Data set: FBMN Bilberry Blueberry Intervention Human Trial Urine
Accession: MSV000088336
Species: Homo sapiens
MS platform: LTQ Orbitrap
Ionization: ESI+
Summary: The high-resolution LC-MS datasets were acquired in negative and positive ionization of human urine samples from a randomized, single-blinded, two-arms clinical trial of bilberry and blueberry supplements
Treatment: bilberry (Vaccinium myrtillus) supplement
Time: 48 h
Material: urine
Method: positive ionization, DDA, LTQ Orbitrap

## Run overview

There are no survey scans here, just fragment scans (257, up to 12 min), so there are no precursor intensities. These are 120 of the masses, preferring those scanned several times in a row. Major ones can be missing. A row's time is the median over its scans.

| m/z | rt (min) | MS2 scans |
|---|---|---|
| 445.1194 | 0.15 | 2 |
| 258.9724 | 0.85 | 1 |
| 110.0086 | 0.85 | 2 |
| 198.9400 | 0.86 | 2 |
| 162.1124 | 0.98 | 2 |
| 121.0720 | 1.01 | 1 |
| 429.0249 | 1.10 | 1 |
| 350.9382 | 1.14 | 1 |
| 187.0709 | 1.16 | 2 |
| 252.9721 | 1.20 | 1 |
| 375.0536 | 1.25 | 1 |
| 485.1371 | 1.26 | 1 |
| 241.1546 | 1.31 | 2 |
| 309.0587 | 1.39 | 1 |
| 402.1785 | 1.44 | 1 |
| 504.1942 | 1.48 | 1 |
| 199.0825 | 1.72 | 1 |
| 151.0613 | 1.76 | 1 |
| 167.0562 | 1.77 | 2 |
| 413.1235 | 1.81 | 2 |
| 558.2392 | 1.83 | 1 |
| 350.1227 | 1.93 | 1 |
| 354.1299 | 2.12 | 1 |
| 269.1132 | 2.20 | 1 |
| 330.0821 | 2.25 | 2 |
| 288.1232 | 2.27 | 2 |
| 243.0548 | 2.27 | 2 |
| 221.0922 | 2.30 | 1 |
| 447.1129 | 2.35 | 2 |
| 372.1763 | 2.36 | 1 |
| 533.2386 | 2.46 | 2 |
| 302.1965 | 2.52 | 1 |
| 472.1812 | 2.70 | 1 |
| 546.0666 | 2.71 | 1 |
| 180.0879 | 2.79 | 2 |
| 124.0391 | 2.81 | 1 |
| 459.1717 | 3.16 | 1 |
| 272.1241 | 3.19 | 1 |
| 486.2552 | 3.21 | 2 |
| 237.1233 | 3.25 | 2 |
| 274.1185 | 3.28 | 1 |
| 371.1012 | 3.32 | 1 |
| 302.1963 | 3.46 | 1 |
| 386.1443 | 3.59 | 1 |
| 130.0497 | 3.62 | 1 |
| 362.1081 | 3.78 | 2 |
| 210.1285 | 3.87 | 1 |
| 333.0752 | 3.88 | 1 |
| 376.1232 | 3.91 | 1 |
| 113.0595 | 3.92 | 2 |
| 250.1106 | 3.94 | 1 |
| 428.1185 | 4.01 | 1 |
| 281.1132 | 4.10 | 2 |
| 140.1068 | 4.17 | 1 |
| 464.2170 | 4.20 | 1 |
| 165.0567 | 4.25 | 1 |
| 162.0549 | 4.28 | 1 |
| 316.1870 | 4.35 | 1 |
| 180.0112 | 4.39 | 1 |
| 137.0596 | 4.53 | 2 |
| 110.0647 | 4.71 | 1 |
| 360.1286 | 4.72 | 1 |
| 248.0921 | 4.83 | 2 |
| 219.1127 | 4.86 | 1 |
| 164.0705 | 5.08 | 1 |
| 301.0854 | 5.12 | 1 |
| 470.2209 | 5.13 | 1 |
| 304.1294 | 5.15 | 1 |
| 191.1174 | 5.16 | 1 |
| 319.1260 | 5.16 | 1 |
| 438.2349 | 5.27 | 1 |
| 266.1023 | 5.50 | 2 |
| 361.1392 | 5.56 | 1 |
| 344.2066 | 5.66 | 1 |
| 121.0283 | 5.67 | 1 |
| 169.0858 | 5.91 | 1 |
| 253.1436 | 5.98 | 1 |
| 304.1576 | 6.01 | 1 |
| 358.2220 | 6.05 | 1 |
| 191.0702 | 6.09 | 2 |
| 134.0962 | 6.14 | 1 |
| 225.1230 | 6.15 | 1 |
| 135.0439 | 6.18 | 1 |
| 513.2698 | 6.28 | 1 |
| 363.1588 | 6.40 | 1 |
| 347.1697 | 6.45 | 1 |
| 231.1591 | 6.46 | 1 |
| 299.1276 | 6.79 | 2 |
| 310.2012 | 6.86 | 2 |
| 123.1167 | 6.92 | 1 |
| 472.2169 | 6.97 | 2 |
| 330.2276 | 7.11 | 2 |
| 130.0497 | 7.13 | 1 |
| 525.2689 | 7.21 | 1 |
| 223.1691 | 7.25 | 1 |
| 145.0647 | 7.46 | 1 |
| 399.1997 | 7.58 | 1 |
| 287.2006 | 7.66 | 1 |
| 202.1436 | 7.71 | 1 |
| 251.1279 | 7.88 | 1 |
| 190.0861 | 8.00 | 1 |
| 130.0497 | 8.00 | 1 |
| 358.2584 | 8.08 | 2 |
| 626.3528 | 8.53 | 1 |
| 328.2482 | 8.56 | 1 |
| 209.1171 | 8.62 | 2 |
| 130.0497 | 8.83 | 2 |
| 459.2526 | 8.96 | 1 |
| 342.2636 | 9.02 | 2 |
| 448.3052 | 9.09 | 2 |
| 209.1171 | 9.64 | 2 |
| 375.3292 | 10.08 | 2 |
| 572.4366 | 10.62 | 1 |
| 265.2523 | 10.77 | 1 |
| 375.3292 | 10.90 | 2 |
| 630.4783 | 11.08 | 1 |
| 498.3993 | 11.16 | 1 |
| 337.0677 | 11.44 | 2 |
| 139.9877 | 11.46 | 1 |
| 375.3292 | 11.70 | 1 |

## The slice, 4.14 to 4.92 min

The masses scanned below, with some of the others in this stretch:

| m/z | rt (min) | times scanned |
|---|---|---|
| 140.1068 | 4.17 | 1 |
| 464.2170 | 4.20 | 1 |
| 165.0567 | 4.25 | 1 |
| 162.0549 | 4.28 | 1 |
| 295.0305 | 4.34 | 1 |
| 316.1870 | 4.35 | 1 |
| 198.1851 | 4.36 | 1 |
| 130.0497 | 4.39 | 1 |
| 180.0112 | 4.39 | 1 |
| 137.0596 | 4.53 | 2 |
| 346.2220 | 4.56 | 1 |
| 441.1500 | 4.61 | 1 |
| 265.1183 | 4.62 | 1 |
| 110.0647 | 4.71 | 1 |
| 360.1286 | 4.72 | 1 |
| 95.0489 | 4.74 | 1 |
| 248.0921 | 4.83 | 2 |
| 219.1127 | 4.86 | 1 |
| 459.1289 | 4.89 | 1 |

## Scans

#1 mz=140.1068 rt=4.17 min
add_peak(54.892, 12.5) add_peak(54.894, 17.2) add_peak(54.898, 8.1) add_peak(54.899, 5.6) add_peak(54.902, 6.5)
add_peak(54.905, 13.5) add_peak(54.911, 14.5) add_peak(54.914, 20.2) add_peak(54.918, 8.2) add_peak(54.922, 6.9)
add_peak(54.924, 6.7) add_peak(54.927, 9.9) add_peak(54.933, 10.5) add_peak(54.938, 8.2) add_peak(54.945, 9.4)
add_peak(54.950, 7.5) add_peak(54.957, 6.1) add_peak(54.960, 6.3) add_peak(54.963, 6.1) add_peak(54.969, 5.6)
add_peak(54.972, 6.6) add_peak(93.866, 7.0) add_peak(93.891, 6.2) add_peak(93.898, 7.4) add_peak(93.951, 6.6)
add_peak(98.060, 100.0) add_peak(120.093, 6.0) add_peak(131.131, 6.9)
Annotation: The ion is C8H14NO+. Estimated probability 0.97.
Peak formulas, by exact mass:
  98.060 = C5H8NO+ (C3H6 lost)

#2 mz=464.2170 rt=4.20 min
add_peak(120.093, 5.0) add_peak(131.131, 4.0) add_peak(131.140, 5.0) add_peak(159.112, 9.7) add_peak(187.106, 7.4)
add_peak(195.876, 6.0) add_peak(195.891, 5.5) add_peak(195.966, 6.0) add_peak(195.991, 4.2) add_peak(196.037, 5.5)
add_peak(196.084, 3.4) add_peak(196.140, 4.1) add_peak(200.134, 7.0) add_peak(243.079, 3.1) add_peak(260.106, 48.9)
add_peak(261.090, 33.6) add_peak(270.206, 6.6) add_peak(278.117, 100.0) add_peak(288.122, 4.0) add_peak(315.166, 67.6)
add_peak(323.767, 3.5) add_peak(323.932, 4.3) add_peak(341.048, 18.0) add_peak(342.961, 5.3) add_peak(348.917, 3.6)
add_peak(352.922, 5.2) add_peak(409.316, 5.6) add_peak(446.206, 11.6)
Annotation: Likely formula C18H33N5O7S ([M+H]+, ion C18H34N5O7S+). Estimated probability 0.92.
Peak formulas, by exact mass:
  159.112 = C7H15N2O2+
  187.106 = C8H15N2O3+
  196.140 = C5H18N5O3+
  260.106 = C10H18N3O3S+
  261.090 = C10H17N2O4S+
  270.206 = C15H28NO3+
  278.117 = C10H20N3O4S+
  315.166 = C13H23N4O5+
  446.206 = C18H32N5O6S+ (H2O lost)

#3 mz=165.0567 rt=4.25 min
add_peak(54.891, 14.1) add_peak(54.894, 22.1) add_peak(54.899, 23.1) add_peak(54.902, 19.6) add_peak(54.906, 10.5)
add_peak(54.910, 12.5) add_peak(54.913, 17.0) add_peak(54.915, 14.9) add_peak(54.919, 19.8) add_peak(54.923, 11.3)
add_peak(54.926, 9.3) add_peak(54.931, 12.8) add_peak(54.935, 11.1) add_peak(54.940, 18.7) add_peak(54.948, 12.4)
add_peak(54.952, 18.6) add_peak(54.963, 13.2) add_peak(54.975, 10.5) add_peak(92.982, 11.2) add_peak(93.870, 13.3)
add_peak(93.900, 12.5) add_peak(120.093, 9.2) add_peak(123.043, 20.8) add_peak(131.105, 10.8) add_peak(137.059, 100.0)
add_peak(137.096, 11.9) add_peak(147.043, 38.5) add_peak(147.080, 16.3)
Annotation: Not annotated.

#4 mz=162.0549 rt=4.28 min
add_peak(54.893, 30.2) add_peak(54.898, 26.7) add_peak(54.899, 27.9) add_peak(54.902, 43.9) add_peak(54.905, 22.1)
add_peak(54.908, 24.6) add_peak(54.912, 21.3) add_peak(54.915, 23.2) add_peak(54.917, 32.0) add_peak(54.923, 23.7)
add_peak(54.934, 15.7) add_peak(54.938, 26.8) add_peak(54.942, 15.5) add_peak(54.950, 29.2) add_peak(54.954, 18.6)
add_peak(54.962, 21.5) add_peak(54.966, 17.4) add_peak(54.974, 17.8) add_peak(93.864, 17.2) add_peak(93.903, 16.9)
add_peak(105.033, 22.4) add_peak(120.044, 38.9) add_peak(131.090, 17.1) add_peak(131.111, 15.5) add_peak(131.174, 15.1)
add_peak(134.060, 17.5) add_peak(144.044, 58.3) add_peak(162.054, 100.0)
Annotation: Likely formula C9H7NO2 ([M+H]+, ion C9H8NO2+). Some main peaks are unassigned, so the spectrum may be mixed.

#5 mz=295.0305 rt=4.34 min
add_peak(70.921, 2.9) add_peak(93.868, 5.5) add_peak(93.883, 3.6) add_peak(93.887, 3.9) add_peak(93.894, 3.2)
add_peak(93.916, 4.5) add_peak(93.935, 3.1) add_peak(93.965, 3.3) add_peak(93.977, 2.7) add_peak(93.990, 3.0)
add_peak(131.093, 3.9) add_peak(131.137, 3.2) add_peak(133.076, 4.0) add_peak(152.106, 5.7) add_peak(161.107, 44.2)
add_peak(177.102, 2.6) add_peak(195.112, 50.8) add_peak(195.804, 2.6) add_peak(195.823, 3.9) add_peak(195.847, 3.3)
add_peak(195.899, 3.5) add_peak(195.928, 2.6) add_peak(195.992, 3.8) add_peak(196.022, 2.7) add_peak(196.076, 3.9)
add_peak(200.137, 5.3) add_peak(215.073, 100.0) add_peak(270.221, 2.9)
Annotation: Mass differences fit SO3 to 215.073.

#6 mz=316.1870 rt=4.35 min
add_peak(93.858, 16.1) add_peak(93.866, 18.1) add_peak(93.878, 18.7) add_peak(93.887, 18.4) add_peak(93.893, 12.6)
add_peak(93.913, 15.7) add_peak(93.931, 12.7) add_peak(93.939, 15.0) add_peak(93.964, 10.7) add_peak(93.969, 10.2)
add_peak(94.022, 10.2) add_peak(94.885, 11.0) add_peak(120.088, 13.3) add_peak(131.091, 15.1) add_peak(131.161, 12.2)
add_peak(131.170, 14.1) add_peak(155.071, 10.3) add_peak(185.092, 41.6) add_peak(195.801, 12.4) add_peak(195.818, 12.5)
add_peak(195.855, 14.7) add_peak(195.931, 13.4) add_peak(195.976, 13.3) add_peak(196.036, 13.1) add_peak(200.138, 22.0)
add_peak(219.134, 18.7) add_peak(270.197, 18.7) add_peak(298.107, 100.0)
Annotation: Tentative composition C14H26N3O5+. The call may need more than this one scan. Some main peaks are unassigned, so the spectrum may be mixed.

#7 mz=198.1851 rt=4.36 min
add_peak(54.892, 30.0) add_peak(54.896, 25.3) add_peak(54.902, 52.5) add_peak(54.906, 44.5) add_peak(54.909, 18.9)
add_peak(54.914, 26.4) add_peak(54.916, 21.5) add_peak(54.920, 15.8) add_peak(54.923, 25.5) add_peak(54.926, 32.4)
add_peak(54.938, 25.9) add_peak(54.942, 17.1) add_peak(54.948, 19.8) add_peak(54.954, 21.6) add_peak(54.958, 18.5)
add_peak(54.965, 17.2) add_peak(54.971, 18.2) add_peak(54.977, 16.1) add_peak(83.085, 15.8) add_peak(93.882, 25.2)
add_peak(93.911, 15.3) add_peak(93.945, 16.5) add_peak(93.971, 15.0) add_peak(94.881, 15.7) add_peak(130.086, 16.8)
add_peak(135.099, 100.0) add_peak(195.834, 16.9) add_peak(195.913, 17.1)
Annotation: Tentative composition C12H24NO+. Some main peaks are unassigned, so the spectrum may be mixed.

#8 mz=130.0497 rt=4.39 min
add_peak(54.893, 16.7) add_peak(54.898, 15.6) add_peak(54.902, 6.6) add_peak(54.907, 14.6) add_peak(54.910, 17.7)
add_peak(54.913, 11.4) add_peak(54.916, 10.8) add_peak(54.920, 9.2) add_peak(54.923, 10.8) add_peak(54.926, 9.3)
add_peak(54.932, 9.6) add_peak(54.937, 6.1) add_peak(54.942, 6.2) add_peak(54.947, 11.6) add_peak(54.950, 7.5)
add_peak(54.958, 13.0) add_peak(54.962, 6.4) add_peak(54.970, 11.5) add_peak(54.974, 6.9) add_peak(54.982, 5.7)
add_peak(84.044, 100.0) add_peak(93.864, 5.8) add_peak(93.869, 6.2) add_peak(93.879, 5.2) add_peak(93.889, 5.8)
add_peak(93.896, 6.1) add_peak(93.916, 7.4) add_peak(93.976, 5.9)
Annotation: Likely formula C5H7NO3 ([M+H]+, ion C5H8NO3+). Some main peaks are unassigned, so the spectrum may be mixed.

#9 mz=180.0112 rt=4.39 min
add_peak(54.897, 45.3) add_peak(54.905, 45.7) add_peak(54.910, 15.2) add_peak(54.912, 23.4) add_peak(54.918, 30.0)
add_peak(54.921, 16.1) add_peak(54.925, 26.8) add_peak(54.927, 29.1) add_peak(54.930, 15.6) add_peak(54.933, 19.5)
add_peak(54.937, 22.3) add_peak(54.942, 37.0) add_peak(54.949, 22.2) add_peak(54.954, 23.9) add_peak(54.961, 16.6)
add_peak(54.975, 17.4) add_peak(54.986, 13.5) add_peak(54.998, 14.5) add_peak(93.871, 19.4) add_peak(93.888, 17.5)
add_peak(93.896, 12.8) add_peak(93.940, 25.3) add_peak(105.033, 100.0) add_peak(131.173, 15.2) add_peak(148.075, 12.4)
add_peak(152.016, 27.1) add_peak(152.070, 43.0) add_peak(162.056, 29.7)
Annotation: Tentative composition C8H6NO2S+. Some main peaks are unassigned, so the spectrum may be mixed.

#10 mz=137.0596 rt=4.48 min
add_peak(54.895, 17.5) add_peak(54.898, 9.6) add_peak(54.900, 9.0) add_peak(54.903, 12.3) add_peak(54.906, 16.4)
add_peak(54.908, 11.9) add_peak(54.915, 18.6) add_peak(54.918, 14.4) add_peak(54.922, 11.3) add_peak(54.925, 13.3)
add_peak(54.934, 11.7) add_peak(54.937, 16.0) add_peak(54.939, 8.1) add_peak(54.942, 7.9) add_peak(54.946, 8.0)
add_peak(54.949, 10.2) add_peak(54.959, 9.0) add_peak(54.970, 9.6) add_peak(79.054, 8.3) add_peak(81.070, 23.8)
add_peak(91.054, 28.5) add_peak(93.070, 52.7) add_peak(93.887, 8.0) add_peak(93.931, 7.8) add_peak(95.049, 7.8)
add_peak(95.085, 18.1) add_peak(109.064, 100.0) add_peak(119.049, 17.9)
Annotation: The ion is C8H9O2+. Estimated probability 0.99.
Peak formulas, by exact mass:
  79.054 = C6H7+ (C2H2O2 lost)
  81.070 = C6H9+ (C2O2 lost)
  91.054 = C7H7+ (CH2O2 lost)
  93.070 = C7H9+ (CO2 lost)
  95.049 = C6H7O+ (C2H2O lost)
  109.064 = C7H9O+ (CO lost)
  119.049 = C8H7O+ (H2O lost)
Structure candidates for C8H8O2 [M+H]+, most likely first:
  alpha-Methyl-2-furanacrolein, CC(C=O)=Cc1ccco1 9%
  3-(5-Methyl-2-furyl)prop-2-enal, Cc1ccc(C=CC=O)o1 7%
  6,7-Dihydro-4(5H)-benzofuranone, O=C1CCCc2occc21 4%
  other 80%

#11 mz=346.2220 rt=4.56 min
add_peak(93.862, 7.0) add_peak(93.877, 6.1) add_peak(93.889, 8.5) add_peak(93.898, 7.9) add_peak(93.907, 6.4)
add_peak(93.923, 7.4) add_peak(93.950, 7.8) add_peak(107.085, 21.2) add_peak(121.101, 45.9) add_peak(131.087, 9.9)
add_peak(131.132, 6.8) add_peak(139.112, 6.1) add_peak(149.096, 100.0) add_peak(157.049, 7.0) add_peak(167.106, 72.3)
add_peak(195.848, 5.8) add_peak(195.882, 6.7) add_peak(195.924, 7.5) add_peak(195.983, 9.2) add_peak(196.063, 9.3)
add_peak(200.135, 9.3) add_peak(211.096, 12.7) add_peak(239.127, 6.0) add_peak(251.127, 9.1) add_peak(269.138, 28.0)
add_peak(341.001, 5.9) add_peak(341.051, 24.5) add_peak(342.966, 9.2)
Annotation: The ion is C17H32NO6+. Estimated probability 0.95.
Peak formulas, by exact mass:
  107.085 = C8H11+
  121.101 = C9H13+
  139.112 = C9H15O+
  149.096 = C10H13O+
  157.049 = C7H9O4+
  167.106 = C10H15O2+
  251.127 = C14H19O4+
  269.138 = C14H21O5+

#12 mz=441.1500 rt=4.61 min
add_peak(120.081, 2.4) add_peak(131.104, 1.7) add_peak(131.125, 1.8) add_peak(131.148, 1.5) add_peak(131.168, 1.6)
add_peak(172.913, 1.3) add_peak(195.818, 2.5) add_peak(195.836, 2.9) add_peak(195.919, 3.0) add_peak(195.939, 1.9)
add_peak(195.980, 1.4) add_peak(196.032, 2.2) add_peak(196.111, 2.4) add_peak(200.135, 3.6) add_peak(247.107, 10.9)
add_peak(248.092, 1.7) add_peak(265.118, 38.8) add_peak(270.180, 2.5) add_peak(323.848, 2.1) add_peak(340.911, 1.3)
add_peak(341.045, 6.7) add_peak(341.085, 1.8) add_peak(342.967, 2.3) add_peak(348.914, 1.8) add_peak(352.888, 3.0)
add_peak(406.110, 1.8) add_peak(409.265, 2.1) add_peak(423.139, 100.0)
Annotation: Tentative composition C19H25N2O10+. Estimated probability 0.57.
Peak formulas, by exact mass:
  247.107 = C13H15N2O3+
  265.118 = C13H17N2O4+
  423.139 = C19H23N2O9+ (H2O lost)

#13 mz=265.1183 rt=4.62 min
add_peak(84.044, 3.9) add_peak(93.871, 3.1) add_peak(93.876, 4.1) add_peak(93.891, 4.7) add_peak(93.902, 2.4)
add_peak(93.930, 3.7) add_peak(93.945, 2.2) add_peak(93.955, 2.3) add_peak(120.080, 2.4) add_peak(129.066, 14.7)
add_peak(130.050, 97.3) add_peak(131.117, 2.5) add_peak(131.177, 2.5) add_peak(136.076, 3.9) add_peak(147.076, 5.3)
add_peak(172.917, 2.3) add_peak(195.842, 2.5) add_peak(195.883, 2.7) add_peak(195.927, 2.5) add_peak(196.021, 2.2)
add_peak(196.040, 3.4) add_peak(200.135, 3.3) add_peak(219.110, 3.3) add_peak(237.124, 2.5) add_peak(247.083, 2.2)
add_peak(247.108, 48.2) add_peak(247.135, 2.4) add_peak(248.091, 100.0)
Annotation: Formula C13H16N2O4, ion [M+H]+. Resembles Phenylacetylglutamine (NC(=O)CCC(NC(=O)Cc1ccccc1)C(=O)O) but not peak for peak; possibly an isomer. Class: Carboxylic acids and derivatives.
Peak formulas, by exact mass:
  84.044 = C4H6NO+
  129.066 = C5H9N2O2+
  130.050 = C5H8NO3+
  136.076 = C8H10NO+
  147.076 = C5H11N2O3+
  247.108 = C13H15N2O3+ (H2O lost)
  248.091 = C13H14NO4+ (NH3 lost)

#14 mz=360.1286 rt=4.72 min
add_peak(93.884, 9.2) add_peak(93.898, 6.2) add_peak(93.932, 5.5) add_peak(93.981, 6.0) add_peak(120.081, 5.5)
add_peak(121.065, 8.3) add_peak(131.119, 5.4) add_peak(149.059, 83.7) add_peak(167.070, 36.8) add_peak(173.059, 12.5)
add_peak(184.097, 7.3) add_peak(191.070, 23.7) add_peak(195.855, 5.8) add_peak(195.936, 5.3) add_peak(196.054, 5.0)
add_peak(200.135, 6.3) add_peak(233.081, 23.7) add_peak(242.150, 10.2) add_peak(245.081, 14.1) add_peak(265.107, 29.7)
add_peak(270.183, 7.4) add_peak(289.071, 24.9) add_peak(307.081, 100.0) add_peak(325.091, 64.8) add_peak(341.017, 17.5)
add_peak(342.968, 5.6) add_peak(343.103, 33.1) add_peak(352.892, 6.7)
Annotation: Likely formula C15H18O9 ([M+NH4]+, ion C15H22NO9+). Estimated probability 0.96. Likely class: Organooxygen compounds.
Peak formulas, by exact mass:
  121.065 = C8H9O+
  149.059 = C9H9O2+
  167.070 = C9H11O3+
  173.059 = C11H9O2+
  184.097 = C9H14NO3+
  191.070 = C11H11O3+
  233.081 = C13H13O4+
  245.081 = C14H13O4+
  265.107 = C14H17O5+ (CH5NO4 lost)
  289.071 = C15H13O6+
  307.081 = C15H15O7+ (2 H2O + NH3 lost)
  325.091 = C15H17O8+ (H2O + NH3 lost)
  343.103 = C15H19O9+ (NH3 lost)

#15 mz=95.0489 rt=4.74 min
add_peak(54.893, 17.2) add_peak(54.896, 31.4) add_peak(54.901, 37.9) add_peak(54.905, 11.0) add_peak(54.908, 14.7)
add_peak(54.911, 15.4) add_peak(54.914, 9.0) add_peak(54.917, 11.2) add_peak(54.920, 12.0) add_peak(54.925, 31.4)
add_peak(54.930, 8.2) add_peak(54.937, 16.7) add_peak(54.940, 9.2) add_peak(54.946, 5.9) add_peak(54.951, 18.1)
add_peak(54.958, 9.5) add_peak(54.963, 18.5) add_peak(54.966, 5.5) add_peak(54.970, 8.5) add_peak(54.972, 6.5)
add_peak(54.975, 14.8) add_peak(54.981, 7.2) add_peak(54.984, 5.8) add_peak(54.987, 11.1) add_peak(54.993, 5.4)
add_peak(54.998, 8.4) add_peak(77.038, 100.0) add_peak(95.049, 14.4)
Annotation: Tentative composition C6H7O+. Some main peaks are unassigned, so the spectrum may be mixed.

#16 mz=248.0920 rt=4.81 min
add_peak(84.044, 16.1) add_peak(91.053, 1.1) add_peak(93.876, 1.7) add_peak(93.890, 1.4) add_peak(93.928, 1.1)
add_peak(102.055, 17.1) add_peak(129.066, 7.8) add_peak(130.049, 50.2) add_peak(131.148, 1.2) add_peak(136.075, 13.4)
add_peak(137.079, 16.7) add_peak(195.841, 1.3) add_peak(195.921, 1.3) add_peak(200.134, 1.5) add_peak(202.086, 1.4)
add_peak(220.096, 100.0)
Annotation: [M+H-H2O]+ of C13H15NO5, probably N-Phenylacetylglutamic acid, O=C(O)CCC(NC(=O)Cc1ccccc1)C(=O)O. Estimated probability 0.70.
Peak formulas, by exact mass:
  84.044 = C4H6NO+
  102.055 = C4H8NO2+
  130.049 = C5H8NO3+
  136.075 = C8H10NO+
  220.096 = C12H14NO3+ (CO lost)
Structure candidates for C13H15NO5 [M+H-H2O]+, most likely first:
  N-Phenylacetylglutamic acid, O=C(O)CCC(NC(=O)Cc1ccccc1)C(=O)O 70%
  other 30%

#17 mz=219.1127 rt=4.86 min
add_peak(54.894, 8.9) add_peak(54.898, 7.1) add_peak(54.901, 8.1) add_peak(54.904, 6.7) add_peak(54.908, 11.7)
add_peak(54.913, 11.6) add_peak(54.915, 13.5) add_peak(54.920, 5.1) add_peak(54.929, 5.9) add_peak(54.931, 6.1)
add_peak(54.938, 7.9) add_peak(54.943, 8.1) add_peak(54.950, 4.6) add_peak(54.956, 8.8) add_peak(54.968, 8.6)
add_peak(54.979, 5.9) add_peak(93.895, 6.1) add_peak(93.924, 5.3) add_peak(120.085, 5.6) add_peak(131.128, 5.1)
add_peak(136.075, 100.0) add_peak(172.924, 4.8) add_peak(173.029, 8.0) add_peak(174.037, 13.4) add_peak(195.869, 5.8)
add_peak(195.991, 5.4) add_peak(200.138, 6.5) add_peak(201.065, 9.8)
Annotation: Likely formula C12H14N2O2 ([M+H]+, ion C12H15N2O2+). Estimated probability 0.80.
Peak formulas, by exact mass:
  136.075 = C8H10NO+ (C4H5NO lost)

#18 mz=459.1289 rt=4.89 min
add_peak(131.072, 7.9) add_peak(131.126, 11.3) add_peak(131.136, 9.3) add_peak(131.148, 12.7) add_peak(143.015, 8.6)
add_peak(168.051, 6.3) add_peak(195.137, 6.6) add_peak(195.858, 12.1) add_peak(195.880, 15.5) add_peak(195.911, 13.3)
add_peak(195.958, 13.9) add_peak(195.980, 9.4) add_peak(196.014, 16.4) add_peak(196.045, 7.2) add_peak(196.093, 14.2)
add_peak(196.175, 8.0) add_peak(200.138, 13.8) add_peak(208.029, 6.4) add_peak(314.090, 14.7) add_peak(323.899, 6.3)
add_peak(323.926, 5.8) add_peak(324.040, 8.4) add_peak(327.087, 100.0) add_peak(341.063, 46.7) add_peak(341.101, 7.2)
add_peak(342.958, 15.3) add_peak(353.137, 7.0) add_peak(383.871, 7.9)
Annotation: Tentative composition C16H23N6O8S+. This scan alone may not settle the call. Estimated probability 0.72.
Peak formulas, by exact mass:
  168.051 = C5H6N5O2+
  195.137 = C12H19O2+
  196.045 = C5H10NO7+
  200.138 = C9H18N3O2+
  208.029 = C7H6N5OS+
  314.090 = C10H20NO8S+
  327.087 = C11H15N6O4S+
  353.137 = C14H21N6O3S+
Structure candidates for C16H22N6O8S [M+H]+, most likely first:
  CSc1nc(NC(=O)NC(C(=O)O)C(C)O)c2ncn(C3OC(CO)C(O)C3O)c2n1 24%
  other 76%

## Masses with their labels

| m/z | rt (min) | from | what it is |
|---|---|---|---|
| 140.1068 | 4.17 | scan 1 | C8H14NO+ |
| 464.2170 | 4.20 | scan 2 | probably C18H33N5O7S [M+H]+ |
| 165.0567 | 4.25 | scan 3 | unassigned |
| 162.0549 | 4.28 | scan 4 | probably C9H7NO2 [M+H]+ (the spectrum may be mixed) |
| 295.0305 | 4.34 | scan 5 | unassigned |
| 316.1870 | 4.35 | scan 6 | tentatively C14H26N3O5+ (the spectrum may be mixed) |
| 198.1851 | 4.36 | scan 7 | tentatively C12H24NO+ (the spectrum may be mixed) |
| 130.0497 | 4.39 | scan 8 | probably C5H7NO3 [M+H]+ (the spectrum may be mixed) |
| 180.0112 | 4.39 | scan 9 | tentatively C8H6NO2S+ (the spectrum may be mixed) |
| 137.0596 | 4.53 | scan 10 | C8H9O2+ |
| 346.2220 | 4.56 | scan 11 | C17H32NO6+ |
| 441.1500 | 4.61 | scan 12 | tentatively C19H25N2O10+ |
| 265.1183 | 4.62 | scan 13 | tentatively Phenylacetylglutamine or an isomer, C13H16N2O4 [M+H]+ |
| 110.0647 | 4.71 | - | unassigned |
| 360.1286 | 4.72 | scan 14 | probably C15H18O9 [M+NH4]+ |
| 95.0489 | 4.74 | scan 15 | tentatively C6H7O+ (the spectrum may be mixed) |
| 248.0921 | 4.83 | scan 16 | likely N-Phenylacetylglutamic acid, C13H15NO5 [M+H-H2O]+ |
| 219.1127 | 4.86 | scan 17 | probably C12H14N2O2 [M+H]+ |
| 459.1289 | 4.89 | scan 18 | tentatively C16H23N6O8S+ |